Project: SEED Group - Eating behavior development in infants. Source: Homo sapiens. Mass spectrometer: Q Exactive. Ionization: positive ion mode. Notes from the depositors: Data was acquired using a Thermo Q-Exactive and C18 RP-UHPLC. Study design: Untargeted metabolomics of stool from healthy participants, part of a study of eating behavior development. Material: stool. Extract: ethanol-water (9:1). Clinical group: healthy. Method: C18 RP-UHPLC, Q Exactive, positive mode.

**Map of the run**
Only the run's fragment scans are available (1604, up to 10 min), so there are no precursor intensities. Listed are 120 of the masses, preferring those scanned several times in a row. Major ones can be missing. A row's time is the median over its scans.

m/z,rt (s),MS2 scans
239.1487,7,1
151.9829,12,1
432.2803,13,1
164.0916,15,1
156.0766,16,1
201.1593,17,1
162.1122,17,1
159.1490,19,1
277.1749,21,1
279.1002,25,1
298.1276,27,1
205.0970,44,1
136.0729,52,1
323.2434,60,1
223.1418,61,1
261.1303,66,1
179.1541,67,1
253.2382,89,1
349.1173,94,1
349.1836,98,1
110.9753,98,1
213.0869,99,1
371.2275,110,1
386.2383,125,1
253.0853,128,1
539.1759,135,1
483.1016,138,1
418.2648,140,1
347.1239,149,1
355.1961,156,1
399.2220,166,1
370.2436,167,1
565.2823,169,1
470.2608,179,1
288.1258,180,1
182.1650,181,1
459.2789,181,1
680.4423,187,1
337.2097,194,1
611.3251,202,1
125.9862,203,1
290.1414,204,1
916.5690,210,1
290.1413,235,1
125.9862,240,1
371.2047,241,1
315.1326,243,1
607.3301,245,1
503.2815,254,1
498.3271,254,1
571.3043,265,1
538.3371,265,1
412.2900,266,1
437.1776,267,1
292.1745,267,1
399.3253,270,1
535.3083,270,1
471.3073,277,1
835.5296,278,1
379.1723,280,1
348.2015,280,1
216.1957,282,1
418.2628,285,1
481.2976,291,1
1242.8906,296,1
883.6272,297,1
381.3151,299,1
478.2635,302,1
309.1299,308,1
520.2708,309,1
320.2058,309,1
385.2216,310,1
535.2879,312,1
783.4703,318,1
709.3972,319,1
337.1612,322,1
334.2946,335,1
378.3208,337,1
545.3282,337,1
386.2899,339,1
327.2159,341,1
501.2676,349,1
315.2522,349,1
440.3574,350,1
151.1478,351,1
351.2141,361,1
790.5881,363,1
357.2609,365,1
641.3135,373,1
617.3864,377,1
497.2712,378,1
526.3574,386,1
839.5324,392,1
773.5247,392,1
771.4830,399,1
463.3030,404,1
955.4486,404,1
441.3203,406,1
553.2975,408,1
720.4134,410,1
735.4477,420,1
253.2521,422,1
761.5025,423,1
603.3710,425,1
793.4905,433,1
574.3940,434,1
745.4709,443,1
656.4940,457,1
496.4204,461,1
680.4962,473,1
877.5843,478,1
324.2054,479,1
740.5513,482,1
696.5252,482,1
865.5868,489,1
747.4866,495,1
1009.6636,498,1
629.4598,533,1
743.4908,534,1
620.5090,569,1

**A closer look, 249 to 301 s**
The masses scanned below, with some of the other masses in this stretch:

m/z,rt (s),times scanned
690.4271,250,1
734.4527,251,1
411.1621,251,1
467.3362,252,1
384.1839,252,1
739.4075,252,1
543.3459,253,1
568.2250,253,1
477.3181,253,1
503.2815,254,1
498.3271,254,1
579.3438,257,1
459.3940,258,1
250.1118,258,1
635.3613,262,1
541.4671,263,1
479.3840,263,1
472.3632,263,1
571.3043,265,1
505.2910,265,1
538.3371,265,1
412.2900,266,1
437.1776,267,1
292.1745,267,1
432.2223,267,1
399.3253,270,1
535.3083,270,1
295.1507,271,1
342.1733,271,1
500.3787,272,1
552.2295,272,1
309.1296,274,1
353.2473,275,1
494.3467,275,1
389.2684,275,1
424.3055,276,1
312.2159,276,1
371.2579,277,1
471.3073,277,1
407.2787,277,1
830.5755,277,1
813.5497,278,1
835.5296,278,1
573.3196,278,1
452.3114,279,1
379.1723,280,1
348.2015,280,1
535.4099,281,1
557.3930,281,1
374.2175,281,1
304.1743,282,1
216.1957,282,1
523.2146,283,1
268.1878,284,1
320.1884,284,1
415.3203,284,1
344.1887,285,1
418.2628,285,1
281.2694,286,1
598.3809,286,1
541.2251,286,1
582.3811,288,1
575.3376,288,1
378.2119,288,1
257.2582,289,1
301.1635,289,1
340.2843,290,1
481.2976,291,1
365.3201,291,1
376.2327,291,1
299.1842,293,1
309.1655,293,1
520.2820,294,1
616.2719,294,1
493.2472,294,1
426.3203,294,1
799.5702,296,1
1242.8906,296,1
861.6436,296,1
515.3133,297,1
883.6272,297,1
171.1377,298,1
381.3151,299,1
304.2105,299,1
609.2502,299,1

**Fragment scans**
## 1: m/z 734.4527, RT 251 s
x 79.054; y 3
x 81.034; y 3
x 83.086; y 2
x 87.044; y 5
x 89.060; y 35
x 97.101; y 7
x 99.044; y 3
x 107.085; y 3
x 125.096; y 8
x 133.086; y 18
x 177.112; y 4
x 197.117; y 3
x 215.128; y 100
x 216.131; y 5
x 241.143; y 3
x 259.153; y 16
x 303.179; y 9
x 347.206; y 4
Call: Ion C33H68NO16+, likely [M+NH4]+ of C33H64O16; structure open.
Peaks:
303.179: C15H27O6+
259.153: C13H23O5+
215.128: C11H19O4+
125.096: C8H13O+
97.101: C7H13+
89.060: C4H9O2+
87.044: C4H7O2+

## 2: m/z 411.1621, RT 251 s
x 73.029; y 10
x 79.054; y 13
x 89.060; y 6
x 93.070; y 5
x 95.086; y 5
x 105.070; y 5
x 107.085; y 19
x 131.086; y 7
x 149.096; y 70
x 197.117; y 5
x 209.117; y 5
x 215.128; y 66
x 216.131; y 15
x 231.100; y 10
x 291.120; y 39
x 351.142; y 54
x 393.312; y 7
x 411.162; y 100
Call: Best ion formula, uncertain: C18H28NaO9+.
Peaks:
411.162: C18H28NaO9+ precursor
351.142: C16H24NaO7+ (C2H4O2 lost)
291.120: C14H20NaO5+
231.100: C12H16NaO3+
215.128: C11H19O4+
209.117: C12H17O3+
197.117: C11H17O3+
149.096: C10H13O+
131.086: C10H11+
107.085: C8H11+
105.070: C8H9+
95.086: C7H11+
93.070: C7H9+
89.060: C4H9O2+
79.054: C6H7+
73.029: C3H5O2+

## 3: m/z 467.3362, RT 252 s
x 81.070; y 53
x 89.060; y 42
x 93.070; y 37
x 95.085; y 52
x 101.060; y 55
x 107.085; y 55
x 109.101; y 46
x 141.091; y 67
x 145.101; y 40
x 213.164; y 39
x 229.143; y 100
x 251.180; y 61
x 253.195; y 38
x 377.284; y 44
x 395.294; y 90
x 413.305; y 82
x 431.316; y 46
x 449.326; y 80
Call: The ion is C27H47O6+.
Peaks:
449.326: C27H45O5+ (H2O lost)
431.316: C27H43O4+ (2 H2O lost)
413.305: C27H41O3+ (3 H2O lost)
395.294: C27H39O2+
377.284: C27H37O+
253.195: C19H25+
251.180: C19H23+
229.143: C12H21O4+
213.164: C16H21+
145.101: C11H13+
141.091: C8H13O2+
109.101: C8H13+
107.085: C8H11+
101.060: C5H9O2+
95.085: C7H11+
93.070: C7H9+
81.070: C6H9+

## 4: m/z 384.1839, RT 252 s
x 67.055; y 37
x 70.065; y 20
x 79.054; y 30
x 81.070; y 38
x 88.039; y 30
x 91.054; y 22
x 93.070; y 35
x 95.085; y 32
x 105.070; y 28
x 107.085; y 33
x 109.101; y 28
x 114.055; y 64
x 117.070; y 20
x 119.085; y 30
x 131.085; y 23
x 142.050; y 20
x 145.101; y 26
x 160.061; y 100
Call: Best ion formula, uncertain: C19H30NO5S+. A better scan would help confirm this.
Structure candidates for C19H29NO5S [M+H]+, most likely first:
0.10 CC12CCC3C(C(O)C=C4CC(OS(N)(=O)=O)CCC43C)C1CCC2=O
0.90 not listed
Peaks:
160.061: C6H10NO4+
145.101: C11H13+
142.050: C6H8NO3+
131.085: C10H11+
119.085: C9H11+
117.070: C9H9+
114.055: C5H8NO2+
109.101: C8H13+
107.085: C8H11+
105.070: C8H9+
95.085: C7H11+
93.070: C7H9+
91.054: C7H7+
88.039: C3H6NO2+
81.070: C6H9+
79.054: C6H7+
70.065: C4H8N+
67.055: C5H7+

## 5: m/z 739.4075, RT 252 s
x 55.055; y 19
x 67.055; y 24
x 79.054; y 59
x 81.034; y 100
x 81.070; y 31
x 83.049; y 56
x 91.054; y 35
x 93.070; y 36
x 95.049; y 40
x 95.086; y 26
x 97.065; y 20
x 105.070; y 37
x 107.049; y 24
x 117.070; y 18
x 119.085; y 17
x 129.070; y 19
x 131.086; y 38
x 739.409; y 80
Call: Appears at about the same time as scan 1, and the two masses fit one molecule, C33H64O16, as [M+NH4]+ there and [M+Na]+ here. The ion is then C33H64NaO16+.
Peaks:
739.409: C33H64NaO16+ precursor
131.086: C10H11+
129.070: C10H9+
119.085: C9H11+
117.070: C9H9+
107.049: C7H7O+
105.070: C8H9+
97.065: C6H9O+
95.086: C7H11+
95.049: C6H7O+
93.070: C7H9+
91.054: C7H7+
83.049: C5H7O+
81.070: C6H9+
81.034: C5H5O+
79.054: C6H7+
67.055: C5H7+
55.055: C4H7+

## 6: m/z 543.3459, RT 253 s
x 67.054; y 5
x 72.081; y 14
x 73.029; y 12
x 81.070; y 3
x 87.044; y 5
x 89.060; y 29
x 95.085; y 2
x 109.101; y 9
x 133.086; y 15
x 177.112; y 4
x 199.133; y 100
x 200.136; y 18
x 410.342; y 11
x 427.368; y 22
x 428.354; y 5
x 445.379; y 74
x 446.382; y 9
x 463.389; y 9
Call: Fragments with one fitting formula: 109.101 C8H13+, 89.060 C4H9O2+, 87.044 C4H7O2+, 73.029 C3H5O2+, 72.081 C4H10N+. Often a marker: 89.060 (polyethylene glycol unit); isomers are possible. No confident formula. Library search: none.

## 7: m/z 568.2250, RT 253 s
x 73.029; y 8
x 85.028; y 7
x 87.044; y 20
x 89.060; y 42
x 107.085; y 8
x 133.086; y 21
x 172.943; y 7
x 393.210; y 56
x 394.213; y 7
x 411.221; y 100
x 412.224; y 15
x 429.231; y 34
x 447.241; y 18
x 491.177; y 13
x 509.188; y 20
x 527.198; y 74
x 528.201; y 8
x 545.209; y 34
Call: Fragments with one fitting formula: 107.085 C8H11+, 89.060 C4H9O2+, 87.044 C4H7O2+, 85.028 C4H5O2+, 73.029 C3H5O2+. Often a marker: 89.060 (polyethylene glycol unit); isomers are possible. No confident formula. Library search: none.

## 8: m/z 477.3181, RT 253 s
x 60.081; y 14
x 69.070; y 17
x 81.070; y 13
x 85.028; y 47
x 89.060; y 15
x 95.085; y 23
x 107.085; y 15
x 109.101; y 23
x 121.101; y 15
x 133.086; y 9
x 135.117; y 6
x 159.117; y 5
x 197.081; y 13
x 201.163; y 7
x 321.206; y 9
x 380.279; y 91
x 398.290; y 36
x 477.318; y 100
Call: Fragments with one fitting formula: 159.117 C12H15+, 135.117 C10H15+, 121.101 C9H13+, 109.101 C8H13+, 107.085 C8H11+, 95.085 C7H11+, 89.060 C4H9O2+, 85.028 C4H5O2+, 81.070 C6H9+, 69.070 C5H9+, 60.081 C3H10N+. Often a marker: 89.060 (polyethylene glycol unit), 85.028 (the acylcarnitine marker); isomers are possible. No confident formula. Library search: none.

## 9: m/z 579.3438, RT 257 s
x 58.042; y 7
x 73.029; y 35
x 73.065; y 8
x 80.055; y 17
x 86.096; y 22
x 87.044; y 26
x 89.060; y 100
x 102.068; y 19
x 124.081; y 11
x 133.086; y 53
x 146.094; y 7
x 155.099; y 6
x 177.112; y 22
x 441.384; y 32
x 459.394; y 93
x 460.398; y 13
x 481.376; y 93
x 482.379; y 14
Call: Fragments with one fitting formula: 89.060 C4H9O2+, 87.044 C4H7O2+, 86.096 C5H12N+, 73.065 C4H9O+, 73.029 C3H5O2+. Often a marker: 89.060 (polyethylene glycol unit), 86.096 (leucine or isoleucine immonium); isomers are possible. No confident formula. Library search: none.

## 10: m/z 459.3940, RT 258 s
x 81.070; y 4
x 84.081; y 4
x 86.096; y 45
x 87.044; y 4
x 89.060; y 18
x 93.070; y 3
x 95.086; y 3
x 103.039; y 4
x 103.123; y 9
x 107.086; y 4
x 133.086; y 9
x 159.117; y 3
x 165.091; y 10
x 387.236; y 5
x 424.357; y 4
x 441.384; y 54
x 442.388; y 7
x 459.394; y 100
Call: The ion is C29H51N2O2+.
Peaks:
459.394: C29H51N2O2+ precursor
441.384: C29H49N2O+ (H2O lost)
424.357: C29H46NO+ (H2O + NH3 lost)
165.091: C10H13O2+
159.117: C12H15+
107.086: C8H11+
103.123: C5H15N2+
95.086: C7H11+
93.070: C7H9+
87.044: C4H7O2+
86.096: C5H12N+
84.081: C5H10N+
81.070: C6H9+

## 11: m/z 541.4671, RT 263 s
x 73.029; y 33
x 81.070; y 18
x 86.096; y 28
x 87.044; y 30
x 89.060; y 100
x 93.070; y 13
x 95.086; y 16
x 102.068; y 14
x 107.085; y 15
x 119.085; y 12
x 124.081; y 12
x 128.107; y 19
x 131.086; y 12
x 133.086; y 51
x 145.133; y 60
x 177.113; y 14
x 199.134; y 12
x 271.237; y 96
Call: Possibly a dimer of the ion at 271.237. Fragments with one fitting formula: 145.133 C7H17N2O+, 131.086 C10H11+, 128.107 C7H14NO+, 119.085 C9H11+, 107.085 C8H11+, 95.086 C7H11+, 93.070 C7H9+, 89.060 C4H9O2+, 87.044 C4H7O2+, 86.096 C5H12N+, 81.070 C6H9+, 73.029 C3H5O2+. Often a marker: 89.060 (polyethylene glycol unit), 86.096 (leucine or isoleucine immonium); isomers are possible. No confident formula. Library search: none.

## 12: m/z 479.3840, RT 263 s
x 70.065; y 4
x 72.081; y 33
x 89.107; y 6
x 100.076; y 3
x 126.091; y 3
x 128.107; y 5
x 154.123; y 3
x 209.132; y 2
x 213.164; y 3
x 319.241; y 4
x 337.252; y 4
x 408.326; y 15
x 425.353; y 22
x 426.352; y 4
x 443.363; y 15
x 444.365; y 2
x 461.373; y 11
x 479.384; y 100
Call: [M+H]+, C28H50N2O4, CC(CCC(=O)NCCCCN)C1CCC2C3C(O)CC4CC(O)CCC4(C)C3CC(O)C12C, Putrescine-CA [level 2].
Peaks:
479.384: C28H51N2O4+ precursor
461.373: C28H49N2O3+ (H2O lost)
443.363: C28H47N2O2+ (2 H2O lost)
425.353: C28H45N2O+ (3 H2O lost)
408.326: C28H42NO+
213.164: C16H21+
209.132: C16H17+
154.123: C9H16NO+
128.107: C7H14NO+
126.091: C7H12NO+
100.076: C5H10NO+
89.107: C4H13N2+
72.081: C4H10N+

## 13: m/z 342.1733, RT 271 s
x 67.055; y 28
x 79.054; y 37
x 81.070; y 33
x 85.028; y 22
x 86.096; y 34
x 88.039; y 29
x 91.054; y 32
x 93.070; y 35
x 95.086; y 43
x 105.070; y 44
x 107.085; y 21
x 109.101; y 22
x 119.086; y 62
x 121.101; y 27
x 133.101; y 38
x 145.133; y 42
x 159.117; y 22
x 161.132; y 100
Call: Ion C17H28NO4S+, likely [M+H]+ of C17H27NO4S; structure open.
Peaks:
161.132: C12H17+
159.117: C12H15+
121.101: C9H13+
119.086: C9H11+
109.101: C8H13+
107.085: C8H11+
105.070: C8H9+
95.086: C7H11+
93.070: C7H9+
91.054: C7H7+
88.039: C3H6NO2+
86.096: C5H12N+
85.028: C4H5O2+
81.070: C6H9+
79.054: C6H7+
67.055: C5H7+

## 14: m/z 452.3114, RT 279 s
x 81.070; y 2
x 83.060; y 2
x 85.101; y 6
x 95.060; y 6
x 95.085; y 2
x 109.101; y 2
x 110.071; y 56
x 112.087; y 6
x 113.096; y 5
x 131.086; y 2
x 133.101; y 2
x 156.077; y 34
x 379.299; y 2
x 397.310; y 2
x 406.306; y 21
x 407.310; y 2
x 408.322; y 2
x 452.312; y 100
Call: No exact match. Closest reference: FA 18:2 amide of histidine ([M+H]+ 418.3064), shifted by +34.0055 (+H2O2). Formula C24H41N3O5, [M+H]+. The link is tentative.
Peaks:
452.312: C24H42N3O5+ precursor
406.306: C23H40N3O3+ (CH2O2 lost)
156.077: C6H10N3O2+
112.087: C5H10N3+
110.071: C5H8N3+
95.085: C7H11+
95.060: C5H7N2+
83.060: C4H7N2+
81.070: C6H9+

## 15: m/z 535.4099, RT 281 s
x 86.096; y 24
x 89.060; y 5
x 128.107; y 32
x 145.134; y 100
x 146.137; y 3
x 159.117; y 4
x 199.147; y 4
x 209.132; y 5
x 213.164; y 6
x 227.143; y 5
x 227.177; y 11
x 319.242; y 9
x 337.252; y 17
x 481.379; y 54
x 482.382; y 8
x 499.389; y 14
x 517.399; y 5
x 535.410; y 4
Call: Ion C31H55N2O5+, likely [M+H]+ of C31H54N2O5; structure open. Likely class: Steroids and steroid derivatives.
Structure candidates for C31H54N2O5 [M+H]+, most likely first:
0.10 N-acetyl-cadaverine-CA, CC(=O)NCCCCCNC(=O)CCC(C)C1CCC2C3C(O)CC4CC(O)CCC4(C)C3CC(O)C12C (in silico)
0.90 not listed
Peaks:
535.410: C31H55N2O5+ precursor
517.399: C31H53N2O4+ (H2O lost)
499.389: C31H51N2O3+ (2 H2O lost)
481.379: C31H49N2O2+ (3 H2O lost)
227.143: C16H19O+
213.164: C16H21+
209.132: C16H17+
145.134: C7H17N2O+
128.107: C7H14NO+
86.096: C5H12N+

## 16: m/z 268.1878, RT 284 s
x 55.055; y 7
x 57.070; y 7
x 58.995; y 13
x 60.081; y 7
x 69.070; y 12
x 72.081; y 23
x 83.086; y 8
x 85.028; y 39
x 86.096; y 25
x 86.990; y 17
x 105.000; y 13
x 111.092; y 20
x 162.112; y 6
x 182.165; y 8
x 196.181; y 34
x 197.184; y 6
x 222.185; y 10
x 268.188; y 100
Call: Ion C13H27NNaO3+, likely [M+Na]+ of C13H27NO3; structure open. Another ion of the same compound would help confirm this.
Peaks:
268.188: C13H27NNaO3+ precursor
162.112: C7H16NO3+
86.096: C5H12N+
85.028: C4H5O2+
83.086: C6H11+
72.081: C4H10N+
69.070: C5H9+
60.081: C3H10N+
57.070: C4H9+
55.055: C4H7+

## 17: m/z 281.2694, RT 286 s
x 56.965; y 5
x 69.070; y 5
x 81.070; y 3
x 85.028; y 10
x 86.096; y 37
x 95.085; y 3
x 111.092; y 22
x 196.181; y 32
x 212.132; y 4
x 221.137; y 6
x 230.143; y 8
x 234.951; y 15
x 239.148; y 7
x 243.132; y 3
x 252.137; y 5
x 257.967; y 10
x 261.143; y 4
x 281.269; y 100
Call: Fragments with one fitting formula: 111.092 C6H11N2+, 86.096 C5H12N+, 81.070 C6H9+, 69.070 C5H9+. Often a marker: 86.096 (leucine or isoleucine immonium); isomers are possible. Candidate ion formulas, none certain: C16H33N4+, score 0.11. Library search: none.

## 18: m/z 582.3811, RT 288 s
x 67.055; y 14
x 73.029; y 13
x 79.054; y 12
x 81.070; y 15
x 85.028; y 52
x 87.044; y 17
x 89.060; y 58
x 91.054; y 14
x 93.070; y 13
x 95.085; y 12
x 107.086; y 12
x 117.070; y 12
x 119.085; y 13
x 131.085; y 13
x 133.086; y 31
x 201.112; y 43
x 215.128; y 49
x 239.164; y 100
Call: Fragments with one fitting formula: 131.085 C10H11+, 119.085 C9H11+, 117.070 C9H9+, 107.086 C8H11+, 95.085 C7H11+, 93.070 C7H9+, 91.054 C7H7+, 89.060 C4H9O2+, 87.044 C4H7O2+, 85.028 C4H5O2+, 81.070 C6H9+, 79.054 C6H7+, 73.029 C3H5O2+, 67.055 C5H7+. Often a marker: 89.060 (polyethylene glycol unit); isomers are possible. No confident formula. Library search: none.

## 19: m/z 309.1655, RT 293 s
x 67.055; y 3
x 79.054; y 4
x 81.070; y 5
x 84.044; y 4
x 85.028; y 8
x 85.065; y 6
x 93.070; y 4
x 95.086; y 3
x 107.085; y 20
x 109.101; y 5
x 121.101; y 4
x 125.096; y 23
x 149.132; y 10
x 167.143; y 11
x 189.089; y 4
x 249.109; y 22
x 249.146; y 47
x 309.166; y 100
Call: Best ion formula, uncertain: C15H26NaO5+. This spectrum alone may not be enough to confirm it.
Peaks:
309.166: C15H26NaO5+ precursor
249.146: C13H22NaO3+ (C2H4O2 lost)
249.109: C12H18NaO4+ (C3H8O lost)
189.089: C10H14NaO2+
167.143: C11H19O+
149.132: C11H17+
125.096: C8H13O+
121.101: C9H13+
109.101: C8H13+
107.085: C8H11+
95.086: C7H11+
93.070: C7H9+
85.065: C5H9O+
85.028: C4H5O2+
81.070: C6H9+
79.054: C6H7+
67.055: C5H7+

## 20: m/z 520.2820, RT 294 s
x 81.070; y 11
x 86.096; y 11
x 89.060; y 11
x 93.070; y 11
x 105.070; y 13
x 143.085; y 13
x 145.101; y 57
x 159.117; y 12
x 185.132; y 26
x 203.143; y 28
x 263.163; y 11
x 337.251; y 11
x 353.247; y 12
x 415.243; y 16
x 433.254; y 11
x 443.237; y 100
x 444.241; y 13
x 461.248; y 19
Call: Fragments with one fitting formula: 159.117 C12H15+, 145.101 C11H13+, 143.085 C11H11+, 105.070 C8H9+, 93.070 C7H9+, 89.060 C4H9O2+, 86.096 C5H12N+, 81.070 C6H9+. No confident formula. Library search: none.

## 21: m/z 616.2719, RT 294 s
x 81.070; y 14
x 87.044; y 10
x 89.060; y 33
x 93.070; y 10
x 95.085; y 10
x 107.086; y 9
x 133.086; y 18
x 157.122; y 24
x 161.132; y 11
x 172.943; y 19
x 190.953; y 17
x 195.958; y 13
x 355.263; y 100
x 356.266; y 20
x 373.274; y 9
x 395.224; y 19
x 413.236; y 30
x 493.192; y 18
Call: Fragments with one fitting formula: 161.132 C12H17+, 157.122 C9H17O2+, 107.086 C8H11+, 95.085 C7H11+, 93.070 C7H9+, 89.060 C4H9O2+, 87.044 C4H7O2+, 81.070 C6H9+. Often a marker: 89.060 (polyethylene glycol unit); isomers are possible. No confident formula. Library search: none.

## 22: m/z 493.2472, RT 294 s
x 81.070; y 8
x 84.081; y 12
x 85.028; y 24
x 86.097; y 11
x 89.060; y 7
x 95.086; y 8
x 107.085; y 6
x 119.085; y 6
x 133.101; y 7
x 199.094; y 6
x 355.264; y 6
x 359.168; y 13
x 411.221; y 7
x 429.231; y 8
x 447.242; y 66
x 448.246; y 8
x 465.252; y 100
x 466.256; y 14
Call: Best ion formula, uncertain: C24H37N4O5S+.
Peaks:
465.252: C23H37N4O4S+ (CO lost)
447.242: C23H35N4O3S+ (CH2O2 lost)
429.231: C23H33N4O2S+ (CH2O2 + H2O lost)
359.168: C21H27O3S+
119.085: C9H11+
107.085: C8H11+
95.086: C7H11+
86.097: C5H12N+
85.028: C4H5O2+
84.081: C5H10N+
81.070: C6H9+

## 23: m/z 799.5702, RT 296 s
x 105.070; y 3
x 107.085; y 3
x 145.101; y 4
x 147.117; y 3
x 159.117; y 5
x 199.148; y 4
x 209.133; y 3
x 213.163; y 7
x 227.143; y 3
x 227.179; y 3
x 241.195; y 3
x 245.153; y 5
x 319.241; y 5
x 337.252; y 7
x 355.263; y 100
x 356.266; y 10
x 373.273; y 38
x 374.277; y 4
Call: Best ion formula, uncertain: C48H79O9+. Another ion of the same compound would help confirm this.
Peaks:
373.273: C24H37O3+
355.263: C24H35O2+
337.252: C24H33O+
319.241: C24H31+
245.153: C16H21O2+
213.163: C16H21+
199.148: C15H19+
159.117: C12H15+

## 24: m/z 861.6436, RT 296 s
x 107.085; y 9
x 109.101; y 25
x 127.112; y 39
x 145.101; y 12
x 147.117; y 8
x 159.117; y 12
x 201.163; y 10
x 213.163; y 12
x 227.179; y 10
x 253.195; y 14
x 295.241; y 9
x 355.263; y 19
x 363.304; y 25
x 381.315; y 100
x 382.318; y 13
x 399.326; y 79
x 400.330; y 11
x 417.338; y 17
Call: Fragments with one fitting formula: 159.117 C12H15+, 147.117 C11H15+, 145.101 C11H13+, 127.112 C8H15O+, 109.101 C8H13+, 107.085 C8H11+. No confident formula. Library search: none.

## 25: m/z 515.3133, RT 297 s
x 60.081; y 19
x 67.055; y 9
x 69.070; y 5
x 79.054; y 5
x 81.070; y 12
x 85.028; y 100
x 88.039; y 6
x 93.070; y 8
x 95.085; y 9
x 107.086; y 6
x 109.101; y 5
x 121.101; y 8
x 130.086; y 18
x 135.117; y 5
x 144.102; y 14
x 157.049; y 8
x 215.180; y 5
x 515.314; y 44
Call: Best ion formula, uncertain: C29H43N2O6+. A better scan would help confirm this.
Peaks:
515.314: C29H43N2O6+ precursor
215.180: C16H23+
157.049: C7H9O4+
144.102: C7H14NO2+
135.117: C10H15+
130.086: C6H12NO2+
121.101: C9H13+
109.101: C8H13+
107.086: C8H11+
95.085: C7H11+
93.070: C7H9+
88.039: C3H6NO2+
85.028: C4H5O2+
81.070: C6H9+
79.054: C6H7+
69.070: C5H9+
67.055: C5H7+
60.081: C3H10N+

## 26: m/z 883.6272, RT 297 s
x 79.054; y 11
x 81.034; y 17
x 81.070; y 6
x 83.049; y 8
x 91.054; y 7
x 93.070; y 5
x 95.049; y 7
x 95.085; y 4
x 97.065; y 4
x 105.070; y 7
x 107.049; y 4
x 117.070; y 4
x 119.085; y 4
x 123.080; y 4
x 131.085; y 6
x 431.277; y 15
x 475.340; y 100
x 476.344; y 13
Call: Fragments with one fitting formula: 131.085 C10H11+, 105.070 C8H9+, 95.049 C6H7O+, 93.070 C7H9+, 91.054 C7H7+, 83.049 C5H7O+, 81.070 C6H9+, 81.034 C5H5O+, 79.054 C6H7+. No confident formula. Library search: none.

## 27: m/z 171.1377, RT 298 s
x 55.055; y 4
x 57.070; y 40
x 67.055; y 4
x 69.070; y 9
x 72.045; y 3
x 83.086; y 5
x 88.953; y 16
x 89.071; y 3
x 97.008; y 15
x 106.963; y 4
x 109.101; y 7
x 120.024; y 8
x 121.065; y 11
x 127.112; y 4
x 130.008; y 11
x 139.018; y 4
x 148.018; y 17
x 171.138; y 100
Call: [M+H-H2O]+ of C10H20O3; a weak lead is 2-hydroxyethyl octanoate, CCCCCCCC(=O)OCCO or something close to it.

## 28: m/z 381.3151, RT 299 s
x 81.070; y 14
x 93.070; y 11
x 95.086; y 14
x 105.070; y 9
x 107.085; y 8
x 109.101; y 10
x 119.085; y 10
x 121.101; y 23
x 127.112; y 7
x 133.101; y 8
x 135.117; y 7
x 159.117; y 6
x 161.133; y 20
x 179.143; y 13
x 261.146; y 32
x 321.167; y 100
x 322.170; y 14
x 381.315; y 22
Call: The ion is C27H41O+. A better scan would help confirm this.

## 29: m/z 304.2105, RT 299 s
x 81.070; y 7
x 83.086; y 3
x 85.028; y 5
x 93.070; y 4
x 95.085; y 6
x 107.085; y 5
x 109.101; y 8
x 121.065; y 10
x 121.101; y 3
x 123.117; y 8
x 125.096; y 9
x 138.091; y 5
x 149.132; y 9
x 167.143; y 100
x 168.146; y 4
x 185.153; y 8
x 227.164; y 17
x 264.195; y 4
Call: Ion C15H30NO5+, likely [M+NH4]+ of C15H26O5; structure open.
Peaks:
227.164: C13H23O3+ (C2H7NO2 lost)
185.153: C11H21O2+
167.143: C11H19O+
149.132: C11H17+
125.096: C8H13O+
123.117: C9H15+
121.065: C8H9O+
109.101: C8H13+
107.085: C8H11+
95.085: C7H11+
85.028: C4H5O2+
81.070: C6H9+

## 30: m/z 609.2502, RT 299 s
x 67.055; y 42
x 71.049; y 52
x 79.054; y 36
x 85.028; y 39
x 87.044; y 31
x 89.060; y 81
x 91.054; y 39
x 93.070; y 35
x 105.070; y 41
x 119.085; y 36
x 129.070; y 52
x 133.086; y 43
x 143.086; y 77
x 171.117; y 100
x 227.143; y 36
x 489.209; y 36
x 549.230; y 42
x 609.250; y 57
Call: Ion C28H42NaO13+, likely [M+Na]+ of C28H42O13; structure open.
Peaks:
609.250: C28H42NaO13+ precursor
549.230: C26H38NaO11+ (C2H4O2 lost)
489.209: C24H34NaO9+
227.143: C16H19O+
171.117: C13H15+
143.086: C11H11+
129.070: C10H9+
119.085: C9H11+
105.070: C8H9+
93.070: C7H9+
91.054: C7H7+
89.060: C4H9O2+
87.044: C4H7O2+
85.028: C4H5O2+
79.054: C6H7+
71.049: C4H7O+
67.055: C5H7+

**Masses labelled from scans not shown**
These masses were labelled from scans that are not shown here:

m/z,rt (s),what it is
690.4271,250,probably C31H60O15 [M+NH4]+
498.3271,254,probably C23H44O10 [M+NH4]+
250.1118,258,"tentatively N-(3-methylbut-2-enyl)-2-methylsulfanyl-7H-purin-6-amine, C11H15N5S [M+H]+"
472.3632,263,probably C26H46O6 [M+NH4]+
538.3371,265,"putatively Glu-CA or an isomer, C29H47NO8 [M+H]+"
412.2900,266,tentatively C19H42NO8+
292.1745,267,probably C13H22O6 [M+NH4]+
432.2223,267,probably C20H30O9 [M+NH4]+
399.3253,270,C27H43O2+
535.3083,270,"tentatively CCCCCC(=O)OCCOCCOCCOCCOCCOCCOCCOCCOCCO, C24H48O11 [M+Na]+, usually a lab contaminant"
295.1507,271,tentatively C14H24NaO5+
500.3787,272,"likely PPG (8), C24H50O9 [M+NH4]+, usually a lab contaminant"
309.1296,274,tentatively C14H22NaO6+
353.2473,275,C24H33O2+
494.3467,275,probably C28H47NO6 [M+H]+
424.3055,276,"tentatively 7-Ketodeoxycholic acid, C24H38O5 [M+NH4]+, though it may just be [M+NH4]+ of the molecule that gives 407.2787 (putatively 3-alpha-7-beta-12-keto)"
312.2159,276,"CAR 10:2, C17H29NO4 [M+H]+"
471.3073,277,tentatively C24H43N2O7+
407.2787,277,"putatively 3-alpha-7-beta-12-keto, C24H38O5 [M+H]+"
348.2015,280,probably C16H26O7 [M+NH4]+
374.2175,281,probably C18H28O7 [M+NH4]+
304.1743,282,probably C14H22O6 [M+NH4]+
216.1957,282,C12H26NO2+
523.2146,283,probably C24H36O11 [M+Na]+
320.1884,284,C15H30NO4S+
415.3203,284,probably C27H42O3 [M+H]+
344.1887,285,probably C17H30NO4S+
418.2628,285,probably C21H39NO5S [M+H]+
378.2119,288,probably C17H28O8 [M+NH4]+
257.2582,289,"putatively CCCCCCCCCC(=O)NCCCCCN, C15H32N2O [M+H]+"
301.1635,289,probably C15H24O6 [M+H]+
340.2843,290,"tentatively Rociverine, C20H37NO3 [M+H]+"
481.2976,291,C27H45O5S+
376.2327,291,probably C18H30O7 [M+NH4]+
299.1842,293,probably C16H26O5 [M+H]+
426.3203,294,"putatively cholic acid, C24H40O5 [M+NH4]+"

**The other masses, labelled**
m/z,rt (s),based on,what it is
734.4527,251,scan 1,probably C33H64O16 [M+NH4]+
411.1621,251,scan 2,tentatively C18H28NaO9+
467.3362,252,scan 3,C27H47O6+
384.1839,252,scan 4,tentatively C19H30NO5S+
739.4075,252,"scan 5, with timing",probably [M+Na]+ of the molecule that gives 734.4527 (C33H64O16)
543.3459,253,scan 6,unknown
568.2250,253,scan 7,unknown
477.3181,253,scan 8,unknown
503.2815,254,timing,probably [M+Na]+ of the molecule that gives 498.3271 (C23H44O10)
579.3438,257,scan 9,unknown
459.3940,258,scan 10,C29H51N2O2+
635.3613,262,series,"probably a PEG-type polymer or detergent, one of a series with steps of C2H4O"
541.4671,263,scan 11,unknown
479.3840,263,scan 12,"putatively Putrescine-CA, C28H50N2O4 [M+H]+"
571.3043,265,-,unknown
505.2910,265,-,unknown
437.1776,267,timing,probably [M+Na]+ of the molecule that gives 432.2223 (C20H30O9)
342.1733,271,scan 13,probably C17H27NO4S [M+H]+
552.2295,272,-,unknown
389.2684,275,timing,probably [M+H-H2O]+ of the molecule that gives 407.2787 (putatively 3-alpha-7-beta-12-keto)
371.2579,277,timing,probably [M+H-2H2O]+ of the molecule that gives 407.2787 (putatively 3-alpha-7-beta-12-keto)
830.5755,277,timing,probably [2M+NH4]+ of the molecule that gives 407.2787 (putatively 3-alpha-7-beta-12-keto)
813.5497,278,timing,probably [2M+H]+ of the molecule that gives 407.2787 (putatively 3-alpha-7-beta-12-keto)
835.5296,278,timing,probably [2M+Na]+ of the molecule that gives 407.2787 (putatively 3-alpha-7-beta-12-keto)
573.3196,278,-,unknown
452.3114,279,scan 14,probably C24H41N3O5 [M+H]+
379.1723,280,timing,probably [M+Na]+ of the molecule that gives 374.2175 (C18H28O7)
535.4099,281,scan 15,probably C31H54N2O5 [M+H]+
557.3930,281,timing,probably [M+Na]+ of the molecule that gives 535.4099 (C31H54N2O5)
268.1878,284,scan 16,probably C13H27NO3 [M+Na]+
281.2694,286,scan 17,unknown
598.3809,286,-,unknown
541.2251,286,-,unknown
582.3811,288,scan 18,unknown
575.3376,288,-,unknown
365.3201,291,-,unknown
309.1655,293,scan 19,tentatively C15H26NaO5+
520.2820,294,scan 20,unknown
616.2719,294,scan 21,unknown
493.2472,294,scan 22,tentatively C24H37N4O5S+
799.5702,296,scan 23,tentatively C48H79O9+
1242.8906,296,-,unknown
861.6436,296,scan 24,unknown
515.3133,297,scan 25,tentatively C29H43N2O6+
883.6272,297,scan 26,unknown
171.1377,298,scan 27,"tentatively 2-hydroxyethyl octanoate or an isomer, C10H20O3 [M+H-H2O]+"
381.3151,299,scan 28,probably C27H41O+
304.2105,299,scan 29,probably C15H26O5 [M+NH4]+
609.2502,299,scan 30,probably C28H42O13 [M+Na]+

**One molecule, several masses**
- At 251 s, 2 masses probably come from one molecule, C33H64O16: 734.4527 [M+NH4]+ and 739.4075 [M+Na]+.
- At 254 s, 2 masses probably come from one molecule, C23H44O10: 498.3271 [M+NH4]+ and 503.2815 [M+Na]+.
- At 267 s, 2 masses probably come from one molecule, C20H30O9: 432.2223 [M+NH4]+ and 437.1776 [M+Na]+.
- At 277 s, 6 masses probably come from one molecule, putatively 3-alpha-7-beta-12-keto (C24H38O5): 407.2787 [M+H]+, 389.2684 [M+H-H2O]+, 371.2579 [M+H-2H2O]+, 813.5497 [2M+H]+, 835.5296 [2M+Na]+ and 830.5755 [2M+NH4]+.
- At 281 s, 2 masses probably come from one molecule, C31H54N2O5: 535.4099 [M+H]+ and 557.3930 [M+Na]+.
- At 281 s, 2 masses probably come from one molecule, C18H28O7: 374.2175 [M+NH4]+ and 379.1723 [M+Na]+.